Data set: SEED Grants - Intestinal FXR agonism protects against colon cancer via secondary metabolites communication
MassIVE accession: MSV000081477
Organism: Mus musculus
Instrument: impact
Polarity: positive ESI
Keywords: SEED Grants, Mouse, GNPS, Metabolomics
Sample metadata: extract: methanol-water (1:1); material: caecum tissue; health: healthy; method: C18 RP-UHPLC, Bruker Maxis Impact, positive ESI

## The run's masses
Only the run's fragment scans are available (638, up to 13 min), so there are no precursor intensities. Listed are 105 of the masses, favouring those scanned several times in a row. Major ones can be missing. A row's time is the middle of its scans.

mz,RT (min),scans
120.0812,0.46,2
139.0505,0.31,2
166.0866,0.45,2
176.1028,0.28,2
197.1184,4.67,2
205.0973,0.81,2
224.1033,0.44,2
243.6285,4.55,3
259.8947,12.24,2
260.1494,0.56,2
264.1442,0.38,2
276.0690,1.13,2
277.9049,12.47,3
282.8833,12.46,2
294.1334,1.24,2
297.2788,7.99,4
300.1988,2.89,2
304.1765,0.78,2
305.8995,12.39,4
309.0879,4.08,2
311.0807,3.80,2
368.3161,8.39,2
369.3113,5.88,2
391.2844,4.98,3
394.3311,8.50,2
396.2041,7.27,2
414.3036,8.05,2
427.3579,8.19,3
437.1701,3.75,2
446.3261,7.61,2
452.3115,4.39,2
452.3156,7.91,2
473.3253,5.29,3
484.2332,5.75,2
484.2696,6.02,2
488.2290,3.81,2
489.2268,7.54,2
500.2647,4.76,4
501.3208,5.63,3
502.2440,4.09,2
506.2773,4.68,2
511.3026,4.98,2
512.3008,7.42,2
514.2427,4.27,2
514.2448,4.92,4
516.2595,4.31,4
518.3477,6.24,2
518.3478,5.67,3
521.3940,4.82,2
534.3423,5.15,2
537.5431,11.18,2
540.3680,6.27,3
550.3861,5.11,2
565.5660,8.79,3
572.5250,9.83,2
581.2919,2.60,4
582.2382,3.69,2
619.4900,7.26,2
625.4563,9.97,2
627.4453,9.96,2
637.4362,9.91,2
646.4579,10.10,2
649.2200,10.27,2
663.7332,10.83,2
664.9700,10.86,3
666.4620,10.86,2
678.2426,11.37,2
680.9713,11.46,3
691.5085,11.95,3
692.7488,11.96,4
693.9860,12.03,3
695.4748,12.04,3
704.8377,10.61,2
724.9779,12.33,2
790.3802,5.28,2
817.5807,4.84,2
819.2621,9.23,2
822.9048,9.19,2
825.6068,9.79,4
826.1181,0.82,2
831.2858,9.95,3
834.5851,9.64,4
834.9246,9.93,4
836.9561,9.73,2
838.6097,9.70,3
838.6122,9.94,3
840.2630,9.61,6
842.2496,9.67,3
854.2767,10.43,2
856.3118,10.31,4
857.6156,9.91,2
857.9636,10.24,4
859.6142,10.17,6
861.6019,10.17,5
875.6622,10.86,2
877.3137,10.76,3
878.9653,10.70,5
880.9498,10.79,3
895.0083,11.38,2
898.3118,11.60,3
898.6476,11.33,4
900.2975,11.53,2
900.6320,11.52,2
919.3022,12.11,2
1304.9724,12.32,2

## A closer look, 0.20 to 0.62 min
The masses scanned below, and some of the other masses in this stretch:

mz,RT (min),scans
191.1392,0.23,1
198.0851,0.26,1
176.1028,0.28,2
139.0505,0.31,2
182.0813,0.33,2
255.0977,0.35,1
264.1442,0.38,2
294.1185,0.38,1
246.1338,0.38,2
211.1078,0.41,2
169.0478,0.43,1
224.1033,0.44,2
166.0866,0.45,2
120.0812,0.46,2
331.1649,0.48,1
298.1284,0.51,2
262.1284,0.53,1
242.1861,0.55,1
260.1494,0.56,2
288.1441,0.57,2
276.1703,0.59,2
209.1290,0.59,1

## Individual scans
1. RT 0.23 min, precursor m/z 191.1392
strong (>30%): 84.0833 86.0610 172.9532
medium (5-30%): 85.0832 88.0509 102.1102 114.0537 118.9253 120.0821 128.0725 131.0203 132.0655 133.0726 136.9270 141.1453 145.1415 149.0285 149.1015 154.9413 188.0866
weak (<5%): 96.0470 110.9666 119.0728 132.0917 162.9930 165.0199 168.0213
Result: Best ion formula, uncertain: C8H19N2O3+.
Peak formulas, by exact mass:
  m/z 86.0610 C4H8NO+
  m/z 132.0655 C5H10NO3+ loss of C3H9N

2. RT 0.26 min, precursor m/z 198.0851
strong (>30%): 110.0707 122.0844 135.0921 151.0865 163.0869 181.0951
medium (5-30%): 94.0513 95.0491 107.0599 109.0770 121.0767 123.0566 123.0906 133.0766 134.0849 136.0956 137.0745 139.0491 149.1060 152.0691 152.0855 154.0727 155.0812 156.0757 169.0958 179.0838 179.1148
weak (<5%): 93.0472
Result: Composition C6H13N3NaO3+; not identified further. Another ion of the same compound would help confirm this. Some main peaks are unassigned, so the spectrum may be mixed.

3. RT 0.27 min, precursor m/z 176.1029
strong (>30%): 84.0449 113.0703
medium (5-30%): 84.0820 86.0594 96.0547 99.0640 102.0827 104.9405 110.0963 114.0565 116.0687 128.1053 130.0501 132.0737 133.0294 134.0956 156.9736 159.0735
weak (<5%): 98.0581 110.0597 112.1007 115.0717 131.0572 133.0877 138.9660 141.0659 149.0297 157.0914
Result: Likely formula C6H13N3O3 ([M+H]+, ion C6H14N3O3+). Class: Carboxylic acids and derivatives.
Peak formulas, by exact mass:
  m/z 84.0449 C4H6NO+ loss of C2H8N2O2
  m/z 86.0594 C4H8NO+ loss of C2H6N2O2
  m/z 113.0703 C5H9N2O+ loss of CH5NO2
  m/z 130.0501 C5H8NO3+ loss of CH6N2
  m/z 141.0659 C6H9N2O2+ loss of H2O + NH3
Possible structures for C6H13N3O3 [M+H]+ (probability):
  Citrulline, NC(=O)NCCCC(N)C(=O)O (0.28)
  2,5,6-triamino-6-hydroxyhex-5-enoic acid, NC(O)=C(N)CCC(N)C(=O)O (0.03)
  none of these (0.69)

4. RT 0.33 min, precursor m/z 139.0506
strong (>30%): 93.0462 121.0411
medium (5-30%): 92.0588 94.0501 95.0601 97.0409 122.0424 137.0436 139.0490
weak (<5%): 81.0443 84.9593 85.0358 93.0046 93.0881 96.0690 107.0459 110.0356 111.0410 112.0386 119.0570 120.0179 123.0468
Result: Composition C6H7N2O2+; not identified further. A better scan would help confirm this.

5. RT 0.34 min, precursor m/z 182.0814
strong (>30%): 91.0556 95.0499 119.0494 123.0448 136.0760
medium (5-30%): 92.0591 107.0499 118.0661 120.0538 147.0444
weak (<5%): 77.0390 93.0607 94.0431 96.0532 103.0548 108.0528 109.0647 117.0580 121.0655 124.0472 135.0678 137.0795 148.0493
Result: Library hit: Tyrosine; C9H11NO3; [M+H]+; NC(Cc1ccc(O)cc1)C(=O)O. Belongs to Organic acids and derivatives / Carboxylic acids and derivatives.
Peak formulas, by exact mass:
  m/z 77.0390 C6H5+ phenyl
  m/z 95.0499 C6H7O+ (piece *c1ccc(O)cc1)
  m/z 107.0499 C7H7O+ hydroxybenzyl
  m/z 119.0494 C8H7O+ loss of CH5NO2
  m/z 123.0448 C7H7O2+ loss of C2H5NO
  m/z 136.0760 C8H10NO+ tyrosine immonium

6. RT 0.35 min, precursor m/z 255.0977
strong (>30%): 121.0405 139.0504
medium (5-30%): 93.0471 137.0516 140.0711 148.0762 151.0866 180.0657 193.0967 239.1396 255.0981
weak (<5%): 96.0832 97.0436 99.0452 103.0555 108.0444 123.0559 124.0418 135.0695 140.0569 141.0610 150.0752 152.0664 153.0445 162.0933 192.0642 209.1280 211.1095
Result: Composition C11H15N2O5+; not identified further. A better scan would help confirm this.
Peak formulas, by exact mass:
  m/z 108.0444 C6H6NO+
  m/z 121.0405 C6H5N2O+
  m/z 123.0559 C6H7N2O+
  m/z 139.0504 C6H7N2O2+
  m/z 140.0711 C7H10NO2+
  m/z 148.0762 C9H10NO+
  m/z 151.0866 C8H11N2O+
  m/z 180.0657 C9H10NO3+ loss of C2H5NO2
  m/z 193.0967 C10H13N2O2+ loss of CH2O3
  m/z 255.0981 C11H15N2O5+ (precursor)

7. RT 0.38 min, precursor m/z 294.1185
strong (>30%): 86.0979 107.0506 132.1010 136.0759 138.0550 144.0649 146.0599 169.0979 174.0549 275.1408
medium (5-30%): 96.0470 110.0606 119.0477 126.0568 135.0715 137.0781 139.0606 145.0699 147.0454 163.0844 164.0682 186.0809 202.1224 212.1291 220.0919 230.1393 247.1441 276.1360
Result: Best ion formula, uncertain: C11H20NO8+.

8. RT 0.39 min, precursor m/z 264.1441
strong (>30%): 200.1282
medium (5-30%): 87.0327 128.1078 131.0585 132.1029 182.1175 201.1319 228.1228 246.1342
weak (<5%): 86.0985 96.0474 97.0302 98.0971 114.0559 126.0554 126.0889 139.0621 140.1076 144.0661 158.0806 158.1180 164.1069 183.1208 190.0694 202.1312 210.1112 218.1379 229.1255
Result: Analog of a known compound (CC(C)(C)C(N)C(=O)OCC(=O)C(O)C(O)C(O)CO); mass difference -30.0106, -CH2O. Ion C11H22NO6+, neutral C11H21NO6. The link is tentative.
Peak formulas, by exact mass:
  m/z 98.0971 C6H12N+
  m/z 126.0554 C6H8NO2+
  m/z 128.1078 C7H14NO+
  m/z 132.1029 C6H14NO2+
  m/z 140.1076 C8H14NO+
  m/z 164.1069 C10H14NO+
  m/z 182.1175 C10H16NO2+
  m/z 200.1282 C10H18NO3+ loss of CH2O2 + H2O
  m/z 228.1228 C11H18NO4+ loss of 2 H2O
  m/z 246.1342 C11H20NO5+ loss of H2O

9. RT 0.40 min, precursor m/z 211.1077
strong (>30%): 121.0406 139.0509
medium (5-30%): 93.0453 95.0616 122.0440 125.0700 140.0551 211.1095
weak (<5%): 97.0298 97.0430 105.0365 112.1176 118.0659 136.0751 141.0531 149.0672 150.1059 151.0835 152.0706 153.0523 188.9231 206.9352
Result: Likely formula C10H14N2O3 ([M+H]+, ion C10H15N2O3+).
Peak formulas, by exact mass:
  m/z 93.0453 C5H5N2+
  m/z 121.0406 C6H5N2O+ loss of C4H10O2
  m/z 139.0509 C6H7N2O2+ loss of C4H8O
  m/z 211.1095 C10H15N2O3+ (precursor)
Possible structures for C10H14N2O3 [M+H]+ (probability):
  COCCCOC(=O)C=Cc1cnc[nH]1 (in silico) (0.12)
  CC(O)C(C)OC(=O)C=Cc1cnc[nH]1 (in silico) (0.03)
  none of these (0.85)

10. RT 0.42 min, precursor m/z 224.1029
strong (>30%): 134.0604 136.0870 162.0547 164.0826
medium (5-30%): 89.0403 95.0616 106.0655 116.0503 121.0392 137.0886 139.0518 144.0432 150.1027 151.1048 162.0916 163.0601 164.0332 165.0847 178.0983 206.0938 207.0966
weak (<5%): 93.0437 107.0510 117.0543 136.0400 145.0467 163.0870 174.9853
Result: Best ion formula, uncertain: C10H14N3O3+.
Peak formulas, by exact mass:
  m/z 106.0655 C7H8N+
  m/z 116.0503 C8H6N+
  m/z 121.0392 C6H5N2O+
  m/z 134.0604 C8H8NO+ loss of C2H6N2O2
  m/z 136.0400 C7H6NO2+ loss of C3H8N2O
  m/z 136.0870 C7H10N3+ loss of C3H4O3
  m/z 150.1027 C8H12N3+ loss of C2H2O3
  m/z 162.0547 C9H8NO2+ loss of CH6N2O
  m/z 163.0870 C9H11N2O+ loss of CH3NO2
  m/z 164.0826 C8H10N3O+ loss of C2H4O2
  m/z 178.0983 C9H12N3O+ loss of CH2O2

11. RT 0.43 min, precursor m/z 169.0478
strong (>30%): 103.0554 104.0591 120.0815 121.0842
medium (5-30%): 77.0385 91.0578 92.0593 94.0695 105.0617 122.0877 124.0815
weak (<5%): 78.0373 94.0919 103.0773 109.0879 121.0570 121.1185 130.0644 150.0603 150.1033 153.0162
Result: Low-mass fragments fit 77.0385 C6H5+. No formula scored well. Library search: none.

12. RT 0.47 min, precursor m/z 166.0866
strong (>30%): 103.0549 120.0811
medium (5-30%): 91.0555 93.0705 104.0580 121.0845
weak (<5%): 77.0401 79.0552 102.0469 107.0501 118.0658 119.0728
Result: [M+H]+ of Phenylalanine (C9H11NO2); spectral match. NC(Cc1ccccc1)C(=O)O. (Organic acids and derivatives > Carboxylic acids and derivatives).
Peak formulas, by exact mass:
  m/z 79.0552 C6H7+ (piece *c1ccccc1)
  m/z 93.0705 C7H9+ (piece *Cc1ccccc1)
  m/z 103.0549 C8H7+ loss of CH5NO2
  m/z 120.0811 C8H10N+ phenylalanine immonium

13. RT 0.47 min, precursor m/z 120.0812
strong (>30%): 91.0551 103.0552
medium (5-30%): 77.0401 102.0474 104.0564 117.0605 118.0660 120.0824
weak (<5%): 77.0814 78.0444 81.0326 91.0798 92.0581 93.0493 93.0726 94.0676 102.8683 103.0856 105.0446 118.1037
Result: Composition C8H10N+; not identified further. A better scan would help confirm this.
Peak formulas, by exact mass:
  m/z 91.0551 C7H7+ loss of CH3N
  m/z 103.0552 C8H7+ loss of NH3
  m/z 120.0824 C8H10N+ (precursor)

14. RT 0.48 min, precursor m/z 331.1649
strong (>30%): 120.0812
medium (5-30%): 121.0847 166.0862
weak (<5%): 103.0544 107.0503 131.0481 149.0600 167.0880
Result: Elutes with scan 12, and the two masses fit one molecule, C9H11NO2, as [M+H]+ there and [2M+H]+ here. That would make the ion C18H23N2O4+.
Peak formulas, by exact mass:
  m/z 103.0544 C8H7+
  m/z 120.0812 C8H10N+
  m/z 166.0862 C9H12NO2+

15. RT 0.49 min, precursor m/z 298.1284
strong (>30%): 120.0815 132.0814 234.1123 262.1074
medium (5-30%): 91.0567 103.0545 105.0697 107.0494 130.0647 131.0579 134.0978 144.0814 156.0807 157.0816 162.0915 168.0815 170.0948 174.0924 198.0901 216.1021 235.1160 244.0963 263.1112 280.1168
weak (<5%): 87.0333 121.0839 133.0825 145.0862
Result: Likely formula C14H19NO6 ([M+H]+, ion C14H20NO6+). Class: Carboxylic acids and derivatives.
Peak formulas, by exact mass:
  m/z 103.0545 C8H7+
  m/z 105.0697 C8H9+
  m/z 107.0494 C7H7O+
  m/z 120.0815 C8H10N+
  m/z 130.0647 C9H8N+
  m/z 132.0814 C9H10N+
  m/z 144.0814 C10H10N+
  m/z 156.0807 C11H10N+
  m/z 162.0915 C10H12NO+
  m/z 168.0815 C12H10N+
  m/z 174.0924 C11H12NO+
  m/z 216.1021 C13H14NO2+
  m/z 234.1123 C13H16NO3+ loss of CH2O2 + H2O
  m/z 244.0963 C14H14NO3+ loss of 3 H2O
  m/z 262.1074 C14H16NO4+ loss of 2 H2O
Possible structures for C14H19NO6 [M+H]+ (probability):
  O=C(O)C(Cc1ccccc1)NCC1(O)OCC(O)C1O (0.28)
  O=CC(NC(Cc1ccccc1)C(=O)O)C(O)C(O)CO (in silico) (0.05)
  O=C(O)C(Cc1ccccc1)N=CC(O)C(O)C(O)CO (in silico) (0.03)
  none of these (0.64)

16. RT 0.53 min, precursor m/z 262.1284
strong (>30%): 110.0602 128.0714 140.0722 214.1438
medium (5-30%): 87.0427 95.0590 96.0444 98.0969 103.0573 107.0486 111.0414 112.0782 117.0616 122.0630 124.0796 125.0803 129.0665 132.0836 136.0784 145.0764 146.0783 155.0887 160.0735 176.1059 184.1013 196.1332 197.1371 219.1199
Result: Composition C11H20NO6+; not identified further.

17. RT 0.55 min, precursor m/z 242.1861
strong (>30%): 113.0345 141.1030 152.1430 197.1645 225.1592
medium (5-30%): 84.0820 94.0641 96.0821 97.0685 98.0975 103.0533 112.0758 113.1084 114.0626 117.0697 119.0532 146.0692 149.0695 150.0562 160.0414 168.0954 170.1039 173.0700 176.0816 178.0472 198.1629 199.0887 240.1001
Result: Likely formula C12H23N3O2 ([M+H]+, ion C12H24N3O2+).
Peak formulas, by exact mass:
  m/z 98.0975 C6H12N+
  m/z 112.0758 C6H10NO+
  m/z 113.0345 C4H5N2O2+
  m/z 113.1084 C6H13N2+
  m/z 117.0697 C9H9+
  m/z 141.1030 C7H13N2O+
  m/z 152.1430 C10H18N+ loss of C2H6N2O2
  m/z 197.1645 C11H21N2O+ loss of CH3NO
  m/z 225.1592 C12H21N2O2+ loss of NH3

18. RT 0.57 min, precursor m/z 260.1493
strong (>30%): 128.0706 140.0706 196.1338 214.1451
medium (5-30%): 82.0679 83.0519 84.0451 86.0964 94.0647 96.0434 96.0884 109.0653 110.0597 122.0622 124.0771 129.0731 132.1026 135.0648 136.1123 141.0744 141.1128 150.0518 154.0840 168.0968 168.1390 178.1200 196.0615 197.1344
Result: Composition C12H22NO5+; not identified further. Class: Carboxylic acids and derivatives.
Peak formulas, by exact mass:
  m/z 84.0451 C4H6NO+
  m/z 86.0964 C5H12N+
  m/z 94.0647 C6H8N+
  m/z 109.0653 C7H9O+
  m/z 110.0597 C6H8NO+
  m/z 128.0706 C6H10NO2+
  m/z 132.1026 C6H14NO2+
  m/z 135.0648 C5H11O4+
  m/z 136.1123 C9H14N+
  m/z 140.0706 C7H10NO2+
  m/z 168.1390 C10H18NO+ loss of C2H4O4
  m/z 196.1338 C11H18NO2+ loss of CH2O2 + H2O
  m/z 214.1451 C11H20NO3+ loss of CH2O2

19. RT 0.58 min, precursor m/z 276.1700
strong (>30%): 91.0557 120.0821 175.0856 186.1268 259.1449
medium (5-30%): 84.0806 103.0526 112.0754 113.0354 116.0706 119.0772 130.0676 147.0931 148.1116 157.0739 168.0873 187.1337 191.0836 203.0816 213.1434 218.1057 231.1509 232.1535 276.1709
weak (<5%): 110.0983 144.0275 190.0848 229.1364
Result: Best ion formula, uncertain: C15H22N3O2+. A better scan would help confirm this.

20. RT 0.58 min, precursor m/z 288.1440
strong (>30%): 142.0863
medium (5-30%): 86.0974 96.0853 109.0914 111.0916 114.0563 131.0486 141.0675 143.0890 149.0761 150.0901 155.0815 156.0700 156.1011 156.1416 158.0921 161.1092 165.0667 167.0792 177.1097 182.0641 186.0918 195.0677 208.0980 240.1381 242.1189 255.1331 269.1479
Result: Best ion formula, uncertain: C13H22NO6+. A better scan would help confirm this.
Peak formulas, by exact mass:
  m/z 86.0974 C5H12N+
  m/z 131.0486 C9H7O+
  m/z 142.0863 C7H12NO2+
  m/z 186.0918 C12H12NO+
  m/z 208.0980 C11H14NO3+

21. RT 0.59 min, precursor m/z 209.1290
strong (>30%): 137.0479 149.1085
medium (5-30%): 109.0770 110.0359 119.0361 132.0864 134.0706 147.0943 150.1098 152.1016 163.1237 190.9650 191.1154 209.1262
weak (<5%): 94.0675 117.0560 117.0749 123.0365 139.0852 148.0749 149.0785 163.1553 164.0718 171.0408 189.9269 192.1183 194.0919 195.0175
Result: Composition C11H17N2O2+; not identified further. A better scan would help confirm this.
Peak formulas, by exact mass:
  m/z 109.0770 C6H9N2+
  m/z 137.0479 C7H7NO2+•
  m/z 149.1085 C9H13N2+ loss of C2H4O2
  m/z 163.1237 C10H15N2+ loss of CH2O2

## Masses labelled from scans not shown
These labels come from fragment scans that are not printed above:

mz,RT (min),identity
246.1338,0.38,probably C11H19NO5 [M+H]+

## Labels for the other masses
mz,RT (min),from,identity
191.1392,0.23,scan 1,tentatively C8H19N2O3+
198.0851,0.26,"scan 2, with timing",probably [M+Na]+ of the molecule that gives 176.1028 (C6H13N3O3)
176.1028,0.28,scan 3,probably C6H13N3O3 [M+H]+
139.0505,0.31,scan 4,probably C6H7N2O2+
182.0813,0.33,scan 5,"putatively Tyrosine, C9H11NO3 [M+H]+"
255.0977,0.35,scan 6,probably C11H15N2O5+
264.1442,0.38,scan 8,C11H22NO6+
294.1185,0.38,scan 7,tentatively C11H20NO8+
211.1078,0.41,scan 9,probably C10H14N2O3 [M+H]+
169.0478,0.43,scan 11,unknown
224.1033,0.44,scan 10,tentatively C10H14N3O3+
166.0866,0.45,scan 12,"putatively Phenylalanine, C9H11NO2 [M+H]+"
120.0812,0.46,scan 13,probably C8H10N+
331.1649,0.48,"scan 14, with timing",probably [2M+H]+ of the molecule that gives 166.0866 (putatively Phenylalanine)
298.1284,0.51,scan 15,probably C14H19NO6 [M+H]+
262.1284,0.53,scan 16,probably C11H20NO6+
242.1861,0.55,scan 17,probably C12H23N3O2 [M+H]+
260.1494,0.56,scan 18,C12H22NO5+
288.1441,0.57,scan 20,tentatively C13H22NO6+
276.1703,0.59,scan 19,tentatively C15H22N3O2+
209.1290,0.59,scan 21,probably C11H17N2O2+

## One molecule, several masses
- At 0.28 min, 2 masses probably come from one molecule, C6H13N3O3: 176.1028 [M+H]+ and 198.0851 [M+Na]+.
- At 0.45 min, 2 masses probably come from one molecule, putatively Phenylalanine (C9H11NO2): 166.0866 [M+H]+ and 331.1649 [2M+H]+.